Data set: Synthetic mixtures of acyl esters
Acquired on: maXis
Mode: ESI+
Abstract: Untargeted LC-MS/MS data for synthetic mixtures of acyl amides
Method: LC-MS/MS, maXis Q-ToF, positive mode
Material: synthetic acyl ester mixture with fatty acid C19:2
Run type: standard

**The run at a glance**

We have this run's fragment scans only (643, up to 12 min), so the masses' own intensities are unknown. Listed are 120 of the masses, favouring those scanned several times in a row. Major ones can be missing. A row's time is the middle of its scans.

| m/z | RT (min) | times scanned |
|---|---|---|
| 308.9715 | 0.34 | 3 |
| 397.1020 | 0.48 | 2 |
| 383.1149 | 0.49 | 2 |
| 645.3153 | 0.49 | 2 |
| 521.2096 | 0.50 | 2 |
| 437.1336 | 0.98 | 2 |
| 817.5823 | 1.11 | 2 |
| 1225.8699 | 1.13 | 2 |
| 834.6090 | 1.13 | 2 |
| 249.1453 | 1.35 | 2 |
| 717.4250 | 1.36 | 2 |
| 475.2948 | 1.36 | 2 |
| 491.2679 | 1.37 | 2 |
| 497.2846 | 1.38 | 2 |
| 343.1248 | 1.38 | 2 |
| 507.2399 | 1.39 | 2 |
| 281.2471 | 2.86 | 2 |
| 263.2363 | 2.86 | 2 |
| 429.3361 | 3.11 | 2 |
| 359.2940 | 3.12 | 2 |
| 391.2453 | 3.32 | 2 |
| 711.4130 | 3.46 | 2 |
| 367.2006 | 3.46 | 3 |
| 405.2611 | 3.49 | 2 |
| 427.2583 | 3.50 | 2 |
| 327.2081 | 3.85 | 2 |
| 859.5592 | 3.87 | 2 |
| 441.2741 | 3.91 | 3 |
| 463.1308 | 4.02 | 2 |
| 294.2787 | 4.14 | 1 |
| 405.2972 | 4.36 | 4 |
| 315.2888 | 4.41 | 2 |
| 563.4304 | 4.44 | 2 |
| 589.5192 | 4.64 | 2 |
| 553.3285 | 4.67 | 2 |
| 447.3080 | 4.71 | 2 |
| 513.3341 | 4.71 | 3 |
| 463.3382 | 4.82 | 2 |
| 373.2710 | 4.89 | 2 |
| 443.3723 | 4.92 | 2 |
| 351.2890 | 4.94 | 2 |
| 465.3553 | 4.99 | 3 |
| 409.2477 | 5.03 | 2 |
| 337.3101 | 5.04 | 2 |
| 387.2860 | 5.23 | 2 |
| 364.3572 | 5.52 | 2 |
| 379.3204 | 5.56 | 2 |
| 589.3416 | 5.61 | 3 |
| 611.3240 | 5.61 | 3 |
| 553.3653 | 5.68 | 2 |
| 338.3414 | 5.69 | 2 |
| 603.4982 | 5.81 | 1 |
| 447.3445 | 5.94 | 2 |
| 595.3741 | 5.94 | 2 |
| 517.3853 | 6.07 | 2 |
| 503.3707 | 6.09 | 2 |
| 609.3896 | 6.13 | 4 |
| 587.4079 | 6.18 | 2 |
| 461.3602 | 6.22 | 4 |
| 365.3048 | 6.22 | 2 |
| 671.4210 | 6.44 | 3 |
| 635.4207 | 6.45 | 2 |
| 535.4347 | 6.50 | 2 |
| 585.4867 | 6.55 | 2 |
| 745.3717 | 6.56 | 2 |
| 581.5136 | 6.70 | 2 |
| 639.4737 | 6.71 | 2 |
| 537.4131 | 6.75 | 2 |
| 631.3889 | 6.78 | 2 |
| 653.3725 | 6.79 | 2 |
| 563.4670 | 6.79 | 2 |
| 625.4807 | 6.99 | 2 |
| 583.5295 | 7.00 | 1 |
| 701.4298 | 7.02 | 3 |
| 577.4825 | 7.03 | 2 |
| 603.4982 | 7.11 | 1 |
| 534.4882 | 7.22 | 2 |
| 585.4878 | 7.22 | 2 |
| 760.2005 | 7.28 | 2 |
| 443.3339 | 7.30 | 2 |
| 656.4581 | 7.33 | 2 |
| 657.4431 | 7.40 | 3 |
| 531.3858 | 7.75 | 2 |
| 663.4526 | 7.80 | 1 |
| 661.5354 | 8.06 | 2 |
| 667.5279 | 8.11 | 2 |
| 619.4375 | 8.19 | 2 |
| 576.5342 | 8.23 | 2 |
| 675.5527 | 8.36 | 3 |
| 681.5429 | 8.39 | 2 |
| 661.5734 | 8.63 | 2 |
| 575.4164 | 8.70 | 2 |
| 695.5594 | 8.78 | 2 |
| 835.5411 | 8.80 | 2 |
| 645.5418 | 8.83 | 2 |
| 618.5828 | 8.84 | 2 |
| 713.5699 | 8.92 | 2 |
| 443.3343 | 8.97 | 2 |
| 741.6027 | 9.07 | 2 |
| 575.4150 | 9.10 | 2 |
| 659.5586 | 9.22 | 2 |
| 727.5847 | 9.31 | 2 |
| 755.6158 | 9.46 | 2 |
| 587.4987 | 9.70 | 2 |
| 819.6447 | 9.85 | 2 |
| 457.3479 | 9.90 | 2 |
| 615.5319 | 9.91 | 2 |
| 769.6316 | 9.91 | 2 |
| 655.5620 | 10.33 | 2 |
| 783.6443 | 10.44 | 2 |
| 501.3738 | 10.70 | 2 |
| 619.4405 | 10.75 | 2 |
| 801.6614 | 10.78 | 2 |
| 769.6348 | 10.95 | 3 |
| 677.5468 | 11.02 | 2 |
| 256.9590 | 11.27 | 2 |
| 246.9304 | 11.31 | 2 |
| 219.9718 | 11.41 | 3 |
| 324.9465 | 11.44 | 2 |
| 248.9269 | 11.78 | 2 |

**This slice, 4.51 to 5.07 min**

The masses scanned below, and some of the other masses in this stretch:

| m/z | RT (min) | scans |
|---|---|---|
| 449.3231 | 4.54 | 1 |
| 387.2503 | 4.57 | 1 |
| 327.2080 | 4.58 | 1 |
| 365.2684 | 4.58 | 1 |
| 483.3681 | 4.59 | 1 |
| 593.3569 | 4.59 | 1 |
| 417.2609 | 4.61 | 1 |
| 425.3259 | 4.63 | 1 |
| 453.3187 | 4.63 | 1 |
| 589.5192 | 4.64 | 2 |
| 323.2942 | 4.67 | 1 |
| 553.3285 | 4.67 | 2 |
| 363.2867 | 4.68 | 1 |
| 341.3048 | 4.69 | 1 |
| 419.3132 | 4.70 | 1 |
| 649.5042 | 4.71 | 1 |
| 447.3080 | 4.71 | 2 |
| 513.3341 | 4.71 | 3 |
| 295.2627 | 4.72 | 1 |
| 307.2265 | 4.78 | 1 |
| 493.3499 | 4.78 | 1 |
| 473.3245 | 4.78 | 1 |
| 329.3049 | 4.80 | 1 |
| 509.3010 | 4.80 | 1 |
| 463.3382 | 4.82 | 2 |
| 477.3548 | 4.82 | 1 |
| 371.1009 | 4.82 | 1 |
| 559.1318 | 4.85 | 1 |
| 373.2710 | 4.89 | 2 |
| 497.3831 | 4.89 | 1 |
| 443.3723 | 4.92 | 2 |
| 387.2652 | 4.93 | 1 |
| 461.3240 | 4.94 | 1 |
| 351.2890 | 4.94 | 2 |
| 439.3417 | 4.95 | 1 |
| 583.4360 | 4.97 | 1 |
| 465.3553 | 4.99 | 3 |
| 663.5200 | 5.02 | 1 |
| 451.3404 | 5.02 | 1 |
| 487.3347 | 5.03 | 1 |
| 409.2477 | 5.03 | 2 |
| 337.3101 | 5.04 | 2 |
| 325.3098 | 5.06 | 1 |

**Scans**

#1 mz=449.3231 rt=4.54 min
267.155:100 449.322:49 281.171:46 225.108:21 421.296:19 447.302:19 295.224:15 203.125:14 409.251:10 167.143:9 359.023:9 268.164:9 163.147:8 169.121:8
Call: No annotation.

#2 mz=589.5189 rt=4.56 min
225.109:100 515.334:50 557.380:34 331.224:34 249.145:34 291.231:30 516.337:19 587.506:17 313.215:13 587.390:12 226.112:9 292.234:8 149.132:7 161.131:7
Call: Ion formula probably C38H69O4+. Much of the strong signal is not assigned to this ion.

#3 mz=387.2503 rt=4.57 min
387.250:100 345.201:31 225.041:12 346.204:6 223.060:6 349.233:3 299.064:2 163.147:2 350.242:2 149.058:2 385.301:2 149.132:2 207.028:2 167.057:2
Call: Ion formula probably C22H36NaO4+. Confidence 0.84.
Fragment ions:
  m/z 149.058 C9H9O2+
  m/z 345.201 C19H30NaO4+ (C3H6 lost)
  m/z 349.233 C19H34NaO4+ (C3H2 lost)
  m/z 387.250 C22H36NaO4+ (precursor)

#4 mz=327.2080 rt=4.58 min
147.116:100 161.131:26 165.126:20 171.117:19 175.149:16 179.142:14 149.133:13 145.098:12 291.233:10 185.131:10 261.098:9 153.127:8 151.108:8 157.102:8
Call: By mass alone: 165.126 C11H17O+, 147.116 C11H15+. Ranked ion formulas (unconfirmed): C18H32O3P+ 0.40.

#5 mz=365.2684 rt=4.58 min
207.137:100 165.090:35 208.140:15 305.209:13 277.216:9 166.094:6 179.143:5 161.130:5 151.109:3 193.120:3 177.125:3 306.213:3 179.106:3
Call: Likely formula C22H36O4 ([M+H]+, ion C22H37O4+). Confidence 0.93.
Fragment ions:
  m/z 165.090 C10H13O2+
  m/z 179.143 C12H19O+ (C10H18O3 lost)
  m/z 207.137 C13H19O2+ (C9H18O2 lost)
  m/z 305.209 C19H29O3+ (C3H8O lost)

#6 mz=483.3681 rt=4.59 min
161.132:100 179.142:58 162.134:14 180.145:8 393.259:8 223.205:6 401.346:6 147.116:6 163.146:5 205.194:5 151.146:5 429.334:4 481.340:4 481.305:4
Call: Ion formula probably C28H51O6+. Confidence 0.59.
Fragment ions:
  m/z 147.116 C11H15+
  m/z 161.132 C12H17+
  m/z 179.142 C12H19O+
  m/z 205.194 C15H25+
  m/z 429.334 C28H45O3+ (3 H2O lost)

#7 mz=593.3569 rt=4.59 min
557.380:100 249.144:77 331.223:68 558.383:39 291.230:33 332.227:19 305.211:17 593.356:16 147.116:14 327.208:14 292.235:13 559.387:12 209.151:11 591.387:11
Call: By mass alone: 147.116 C11H15+.

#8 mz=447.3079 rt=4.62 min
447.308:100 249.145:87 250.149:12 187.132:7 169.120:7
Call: The ion is C25H44NaO5+. This ion alone may not settle the call. Confidence 0.97.
Fragment ions:
  m/z 169.120 C10H17O2+
  m/z 187.132 C10H19O3+
  m/z 249.145 C13H22NaO3+ (C12H22O2 lost)
  m/z 447.308 C25H44NaO5+ (precursor)

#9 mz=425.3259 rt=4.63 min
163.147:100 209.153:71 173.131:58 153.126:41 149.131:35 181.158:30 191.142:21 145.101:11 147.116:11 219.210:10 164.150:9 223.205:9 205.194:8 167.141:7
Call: The ion is C25H45O5+. Confidence 0.99.
Fragment ions:
  m/z 145.101 C11H13+
  m/z 147.116 C11H15+
  m/z 153.126 C10H17O+
  m/z 173.131 C13H17+
  m/z 181.158 C12H21O+
  m/z 191.142 C13H19O+
  m/z 205.194 C15H25+
  m/z 209.153 C13H21O2+
  m/z 223.205 C15H27O+

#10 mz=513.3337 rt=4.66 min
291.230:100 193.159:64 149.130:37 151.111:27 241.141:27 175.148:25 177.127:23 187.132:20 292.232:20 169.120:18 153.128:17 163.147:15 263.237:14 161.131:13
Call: By mass alone: 151.111 C10H15O+.

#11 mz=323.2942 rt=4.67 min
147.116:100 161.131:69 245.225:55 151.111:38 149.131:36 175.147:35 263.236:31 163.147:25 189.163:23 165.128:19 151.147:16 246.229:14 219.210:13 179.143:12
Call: A weak lead: FA 18:2 ester of isopropanol, C21H38O2, [M+H]+. Confidence 0.63.
Fragment ions:
  m/z 147.116 C11H15+
  m/z 151.111 C10H15O+ (C11H24O lost)
  m/z 151.147 C11H19+ (C10H20O2 lost)
  m/z 161.131 C12H17+
  m/z 175.147 C13H19+
  m/z 219.210 C16H27+ (C5H12O2 lost)
  m/z 245.225 C18H29+
  m/z 263.236 C18H31O+ (C3H8O lost)

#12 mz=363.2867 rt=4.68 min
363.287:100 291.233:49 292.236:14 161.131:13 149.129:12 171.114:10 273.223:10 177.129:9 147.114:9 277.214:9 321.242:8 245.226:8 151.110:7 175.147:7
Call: The ion is C21H40NaO3+. This ion alone may not settle the call.

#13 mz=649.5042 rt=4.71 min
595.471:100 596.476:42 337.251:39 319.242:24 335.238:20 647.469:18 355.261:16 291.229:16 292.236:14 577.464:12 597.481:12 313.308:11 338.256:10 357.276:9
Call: Ion formula probably C39H69O7+.

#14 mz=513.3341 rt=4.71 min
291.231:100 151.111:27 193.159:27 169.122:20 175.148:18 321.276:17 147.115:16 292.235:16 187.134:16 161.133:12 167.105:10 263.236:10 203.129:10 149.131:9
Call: By mass alone: 151.111 C10H15O+.

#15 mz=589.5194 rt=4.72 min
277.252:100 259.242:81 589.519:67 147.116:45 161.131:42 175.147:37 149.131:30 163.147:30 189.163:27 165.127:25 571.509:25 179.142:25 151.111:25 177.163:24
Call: By mass alone: 165.127 C11H17O+, 161.131 C12H17+, 151.111 C10H15O+, 147.116 C11H15+.

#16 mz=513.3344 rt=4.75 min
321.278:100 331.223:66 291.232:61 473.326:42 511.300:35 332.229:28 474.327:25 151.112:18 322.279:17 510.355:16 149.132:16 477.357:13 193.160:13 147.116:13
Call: By mass alone: 147.116 C11H15+.

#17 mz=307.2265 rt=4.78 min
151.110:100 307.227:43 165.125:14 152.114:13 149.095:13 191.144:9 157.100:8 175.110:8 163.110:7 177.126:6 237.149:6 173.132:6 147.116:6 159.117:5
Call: The ion is C19H31O3+. Confidence 1.00.
Fragment ions:
  m/z 147.116 C11H15+ (C8H16O3 lost)
  m/z 149.095 C10H13O+ (C9H18O2 lost)
  m/z 151.110 C10H15O+ (C9H16O2 lost)
  m/z 157.100 C12H13+
  m/z 159.117 C12H15+ (C7H16O3 lost)
  m/z 163.110 C11H15O+ (C8H16O2 lost)
  m/z 173.132 C13H17+ (C6H14O3 lost)
  m/z 177.126 C12H17O+ (C7H14O2 lost)
  m/z 307.227 C19H31O3+ (precursor)

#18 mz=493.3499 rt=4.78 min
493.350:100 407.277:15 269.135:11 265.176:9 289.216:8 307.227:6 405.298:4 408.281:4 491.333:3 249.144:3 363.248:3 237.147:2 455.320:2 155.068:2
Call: Unassigned.

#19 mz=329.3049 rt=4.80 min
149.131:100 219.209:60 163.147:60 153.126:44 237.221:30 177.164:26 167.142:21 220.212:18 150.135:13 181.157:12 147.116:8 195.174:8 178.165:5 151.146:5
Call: Likely formula C20H40O3 ([M+H]+, ion C20H41O3+). Confidence 0.98. Class: Fatty Acyls.
Fragment ions:
  m/z 147.116 C11H15+
  m/z 153.126 C10H17O+
  m/z 167.142 C11H19O+
  m/z 177.164 C13H21+

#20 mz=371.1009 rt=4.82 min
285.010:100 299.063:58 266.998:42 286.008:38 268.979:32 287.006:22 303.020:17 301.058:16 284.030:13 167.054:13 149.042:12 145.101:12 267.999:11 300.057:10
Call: Reads as siloxane background ion. Confidence 0.95.

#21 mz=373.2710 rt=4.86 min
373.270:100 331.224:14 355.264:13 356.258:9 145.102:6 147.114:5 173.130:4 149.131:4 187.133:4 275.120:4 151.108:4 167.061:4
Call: The ion is C22H38NaO3+. This ion alone may not settle the call.

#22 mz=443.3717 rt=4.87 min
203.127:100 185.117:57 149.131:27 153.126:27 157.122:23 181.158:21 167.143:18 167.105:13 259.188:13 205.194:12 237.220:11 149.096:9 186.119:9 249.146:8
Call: Ion formula probably C26H51O5+. This scan alone may not settle the call. Confidence 0.77.
Structure candidates for C26H50O5 [M+H]+, most likely first:
  2-(12-hydroxyoctadecanoyloxy)octanoic acid, CCCCCCC(O)CCCCCCCCCCC(=O)OC(CCCCCC)C(=O)O (10%)
  other (90%)
Fragment ions:
  m/z 153.126 C10H17O+
  m/z 157.122 C9H17O2+
  m/z 167.143 C11H19O+
  m/z 181.158 C12H21O+
  m/z 203.127 C10H19O4+
  m/z 205.194 C15H25+
  m/z 237.220 C16H29O+
  m/z 259.188 C14H27O4+ (C12H24O lost)

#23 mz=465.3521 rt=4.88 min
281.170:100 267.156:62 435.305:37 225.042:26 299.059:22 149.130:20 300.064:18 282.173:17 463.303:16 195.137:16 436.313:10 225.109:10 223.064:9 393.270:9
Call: Unknown.

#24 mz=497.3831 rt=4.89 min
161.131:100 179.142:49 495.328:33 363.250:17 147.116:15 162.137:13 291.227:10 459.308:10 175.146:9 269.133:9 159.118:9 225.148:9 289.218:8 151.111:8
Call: Ion formula probably C29H53O6+. Confidence 0.57.
Fragment ions:
  m/z 147.116 C11H15+
  m/z 151.111 C10H15O+
  m/z 161.131 C12H17+
  m/z 175.146 C13H19+
  m/z 179.142 C12H19O+

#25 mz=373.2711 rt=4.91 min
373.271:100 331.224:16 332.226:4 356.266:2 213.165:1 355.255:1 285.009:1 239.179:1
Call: The ion is C22H38NaO3+. This ion alone may not settle the call.

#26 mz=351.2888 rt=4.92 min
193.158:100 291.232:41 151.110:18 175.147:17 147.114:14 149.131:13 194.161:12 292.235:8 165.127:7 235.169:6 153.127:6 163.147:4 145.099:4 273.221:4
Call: Likely formula C22H38O3 ([M+H]+, ion C22H39O3+). Confidence 0.93.
Fragment ions:
  m/z 145.099 C11H13+
  m/z 151.110 C10H15O+
  m/z 153.127 C10H17O+ (C12H22O2 lost)
  m/z 165.127 C11H17O+ (C11H22O2 lost)
  m/z 175.147 C13H19+ (C9H20O3 lost)
  m/z 193.158 C13H21O+ (C9H18O2 lost)
  m/z 235.169 C15H23O2+ (C7H16O lost)

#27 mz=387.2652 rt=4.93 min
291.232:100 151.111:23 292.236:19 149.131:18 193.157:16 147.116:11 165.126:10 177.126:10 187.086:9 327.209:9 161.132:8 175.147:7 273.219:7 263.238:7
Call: By mass alone: 151.111 C10H15O+, 147.116 C11H15+.

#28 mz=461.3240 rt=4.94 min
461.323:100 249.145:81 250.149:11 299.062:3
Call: Likely formula C26H46O5 ([M+Na]+, ion C26H46NaO5+). This ion alone may not settle the call. Confidence 0.88.
Fragment ions:
  m/z 249.145 C13H22NaO3+
  m/z 461.323 C26H46NaO5+ (precursor)

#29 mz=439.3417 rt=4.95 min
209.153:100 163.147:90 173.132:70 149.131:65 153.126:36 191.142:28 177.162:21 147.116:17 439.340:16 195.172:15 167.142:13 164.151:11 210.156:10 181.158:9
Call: Comes out with scan 28, and together they fit one molecule, C26H46O5, as [M+Na]+ there and [M+H]+ here. So this ion is probably C26H47O5+.
Fragment ions:
  m/z 147.116 C11H15+
  m/z 153.126 C10H17O+
  m/z 167.142 C11H19O+
  m/z 173.132 C13H17+
  m/z 177.162 C13H21+
  m/z 181.158 C12H21O+
  m/z 191.142 C13H19O+
  m/z 195.172 C13H23O+
  m/z 209.153 C13H21O2+
  m/z 439.340 C26H47O5+ (precursor)

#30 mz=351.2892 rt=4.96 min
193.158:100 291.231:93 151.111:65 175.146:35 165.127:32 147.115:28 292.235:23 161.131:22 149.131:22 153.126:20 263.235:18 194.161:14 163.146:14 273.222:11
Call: Likely formula C22H38O3 ([M+H]+, ion C22H39O3+). Confidence 0.93.
Fragment ions:
  m/z 147.115 C11H15+
  m/z 151.111 C10H15O+
  m/z 153.126 C10H17O+ (C12H22O2 lost)
  m/z 161.131 C12H17+ (C10H22O3 lost)
  m/z 165.127 C11H17O+ (C11H22O2 lost)
  m/z 193.158 C13H21O+ (C9H18O2 lost)
  m/z 263.235 C18H31O+ (C4H8O2 lost)

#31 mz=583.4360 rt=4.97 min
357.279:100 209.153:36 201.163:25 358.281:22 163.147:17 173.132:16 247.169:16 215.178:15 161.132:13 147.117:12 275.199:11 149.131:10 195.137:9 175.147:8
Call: Ion formula probably C37H59O5+. Confidence 0.59.
Fragment ions:
  m/z 147.117 C11H15+
  m/z 161.132 C12H17+
  m/z 173.132 C13H17+
  m/z 175.147 C13H19+
  m/z 195.137 C12H19O2+
  m/z 201.163 C15H21+
  m/z 209.153 C13H21O2+
  m/z 215.178 C16H23+
  m/z 247.169 C16H23O2+
  m/z 275.199 C18H27O2+

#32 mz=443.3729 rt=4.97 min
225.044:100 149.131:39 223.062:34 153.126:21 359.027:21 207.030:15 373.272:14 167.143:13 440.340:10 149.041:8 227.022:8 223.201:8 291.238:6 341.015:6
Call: Ion formula probably C26H51O5+.

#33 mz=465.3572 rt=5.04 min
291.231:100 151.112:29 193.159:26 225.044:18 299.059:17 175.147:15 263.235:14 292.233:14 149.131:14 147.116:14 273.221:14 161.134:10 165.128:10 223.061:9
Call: The ion is C28H49O5+. Confidence 0.96.
Fragment ions:
  m/z 147.116 C11H15+
  m/z 151.112 C10H15O+
  m/z 175.147 C13H19+
  m/z 263.235 C18H31O+
  m/z 273.221 C19H29O+ (C9H20O4 lost)

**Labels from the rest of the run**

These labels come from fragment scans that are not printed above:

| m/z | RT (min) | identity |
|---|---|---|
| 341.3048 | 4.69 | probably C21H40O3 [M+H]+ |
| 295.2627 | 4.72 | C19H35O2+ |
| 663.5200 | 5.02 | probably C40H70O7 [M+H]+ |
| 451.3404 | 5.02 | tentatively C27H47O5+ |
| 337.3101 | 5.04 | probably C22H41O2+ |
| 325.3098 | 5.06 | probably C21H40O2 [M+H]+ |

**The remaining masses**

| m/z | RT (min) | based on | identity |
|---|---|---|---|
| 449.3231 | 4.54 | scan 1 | no label |
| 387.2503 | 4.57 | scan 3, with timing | probably [M+Na]+ of the molecule that gives 365.2684 (C22H36O4) |
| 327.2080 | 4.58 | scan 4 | no label |
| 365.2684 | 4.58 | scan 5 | probably C22H36O4 [M+H]+ |
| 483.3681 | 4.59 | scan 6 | tentatively C28H51O6+ |
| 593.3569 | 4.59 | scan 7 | no label |
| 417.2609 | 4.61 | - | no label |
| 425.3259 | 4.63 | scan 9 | C25H45O5+ |
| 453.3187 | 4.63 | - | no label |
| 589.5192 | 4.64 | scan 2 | tentatively C38H69O4+ (the spectrum may be mixed) |
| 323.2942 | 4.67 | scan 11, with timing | tentatively FA 18:2 ester of isopropanol, C21H38O2 [M+H]+, though it may just be [M+H-H2O]+ of the molecule that gives 341.3048 (C21H40O3) |
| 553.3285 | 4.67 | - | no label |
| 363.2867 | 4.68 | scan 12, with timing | probably [M+Na]+ of the molecule that gives 341.3048 (C21H40O3) |
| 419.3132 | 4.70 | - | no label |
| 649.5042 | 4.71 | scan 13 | tentatively C39H69O7+ |
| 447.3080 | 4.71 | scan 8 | probably C25H44NaO5+ |
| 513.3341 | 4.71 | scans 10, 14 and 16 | no label |
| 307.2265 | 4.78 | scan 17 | C19H31O3+ |
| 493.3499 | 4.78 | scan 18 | no label |
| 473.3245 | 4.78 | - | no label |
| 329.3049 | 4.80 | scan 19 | probably C20H40O3 [M+H]+ |
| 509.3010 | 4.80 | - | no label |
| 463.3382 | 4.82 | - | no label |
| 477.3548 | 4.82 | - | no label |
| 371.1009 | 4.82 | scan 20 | probably a siloxane background ion |
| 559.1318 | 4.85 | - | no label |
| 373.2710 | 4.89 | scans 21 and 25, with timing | probably [M+Na]+ of the molecule that gives 351.2890 (C22H38O3) |
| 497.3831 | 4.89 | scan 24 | tentatively C29H53O6+ |
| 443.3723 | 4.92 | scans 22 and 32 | tentatively C26H51O5+ |
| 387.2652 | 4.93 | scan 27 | no label |
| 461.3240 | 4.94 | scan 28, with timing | probably [M+Na]+ of the molecule that gives 439.3417 (C26H46O5) |
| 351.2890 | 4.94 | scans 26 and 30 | probably C22H38O3 [M+H]+ |
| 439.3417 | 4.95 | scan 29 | probably C26H46O5 [M+H]+ |
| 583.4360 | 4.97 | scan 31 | tentatively C37H59O5+ |
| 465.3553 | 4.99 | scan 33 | C28H49O5+ |
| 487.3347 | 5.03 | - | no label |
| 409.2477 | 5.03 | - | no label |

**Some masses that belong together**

- At 4.58 min, 2 masses probably come from one molecule, C22H36O4: 365.2684 [M+H]+ and 387.2503 [M+Na]+.
- At 4.69 min, 2 masses probably come from one molecule, C21H40O3: 341.3048 [M+H]+ and 363.2867 [M+Na]+.
- At 4.94 min, 2 masses probably come from one molecule, C22H38O3: 351.2890 [M+H]+ and 373.2710 [M+Na]+.
- At 4.95 min, 2 masses probably come from one molecule, C26H46O5: 439.3417 [M+H]+ and 461.3240 [M+Na]+.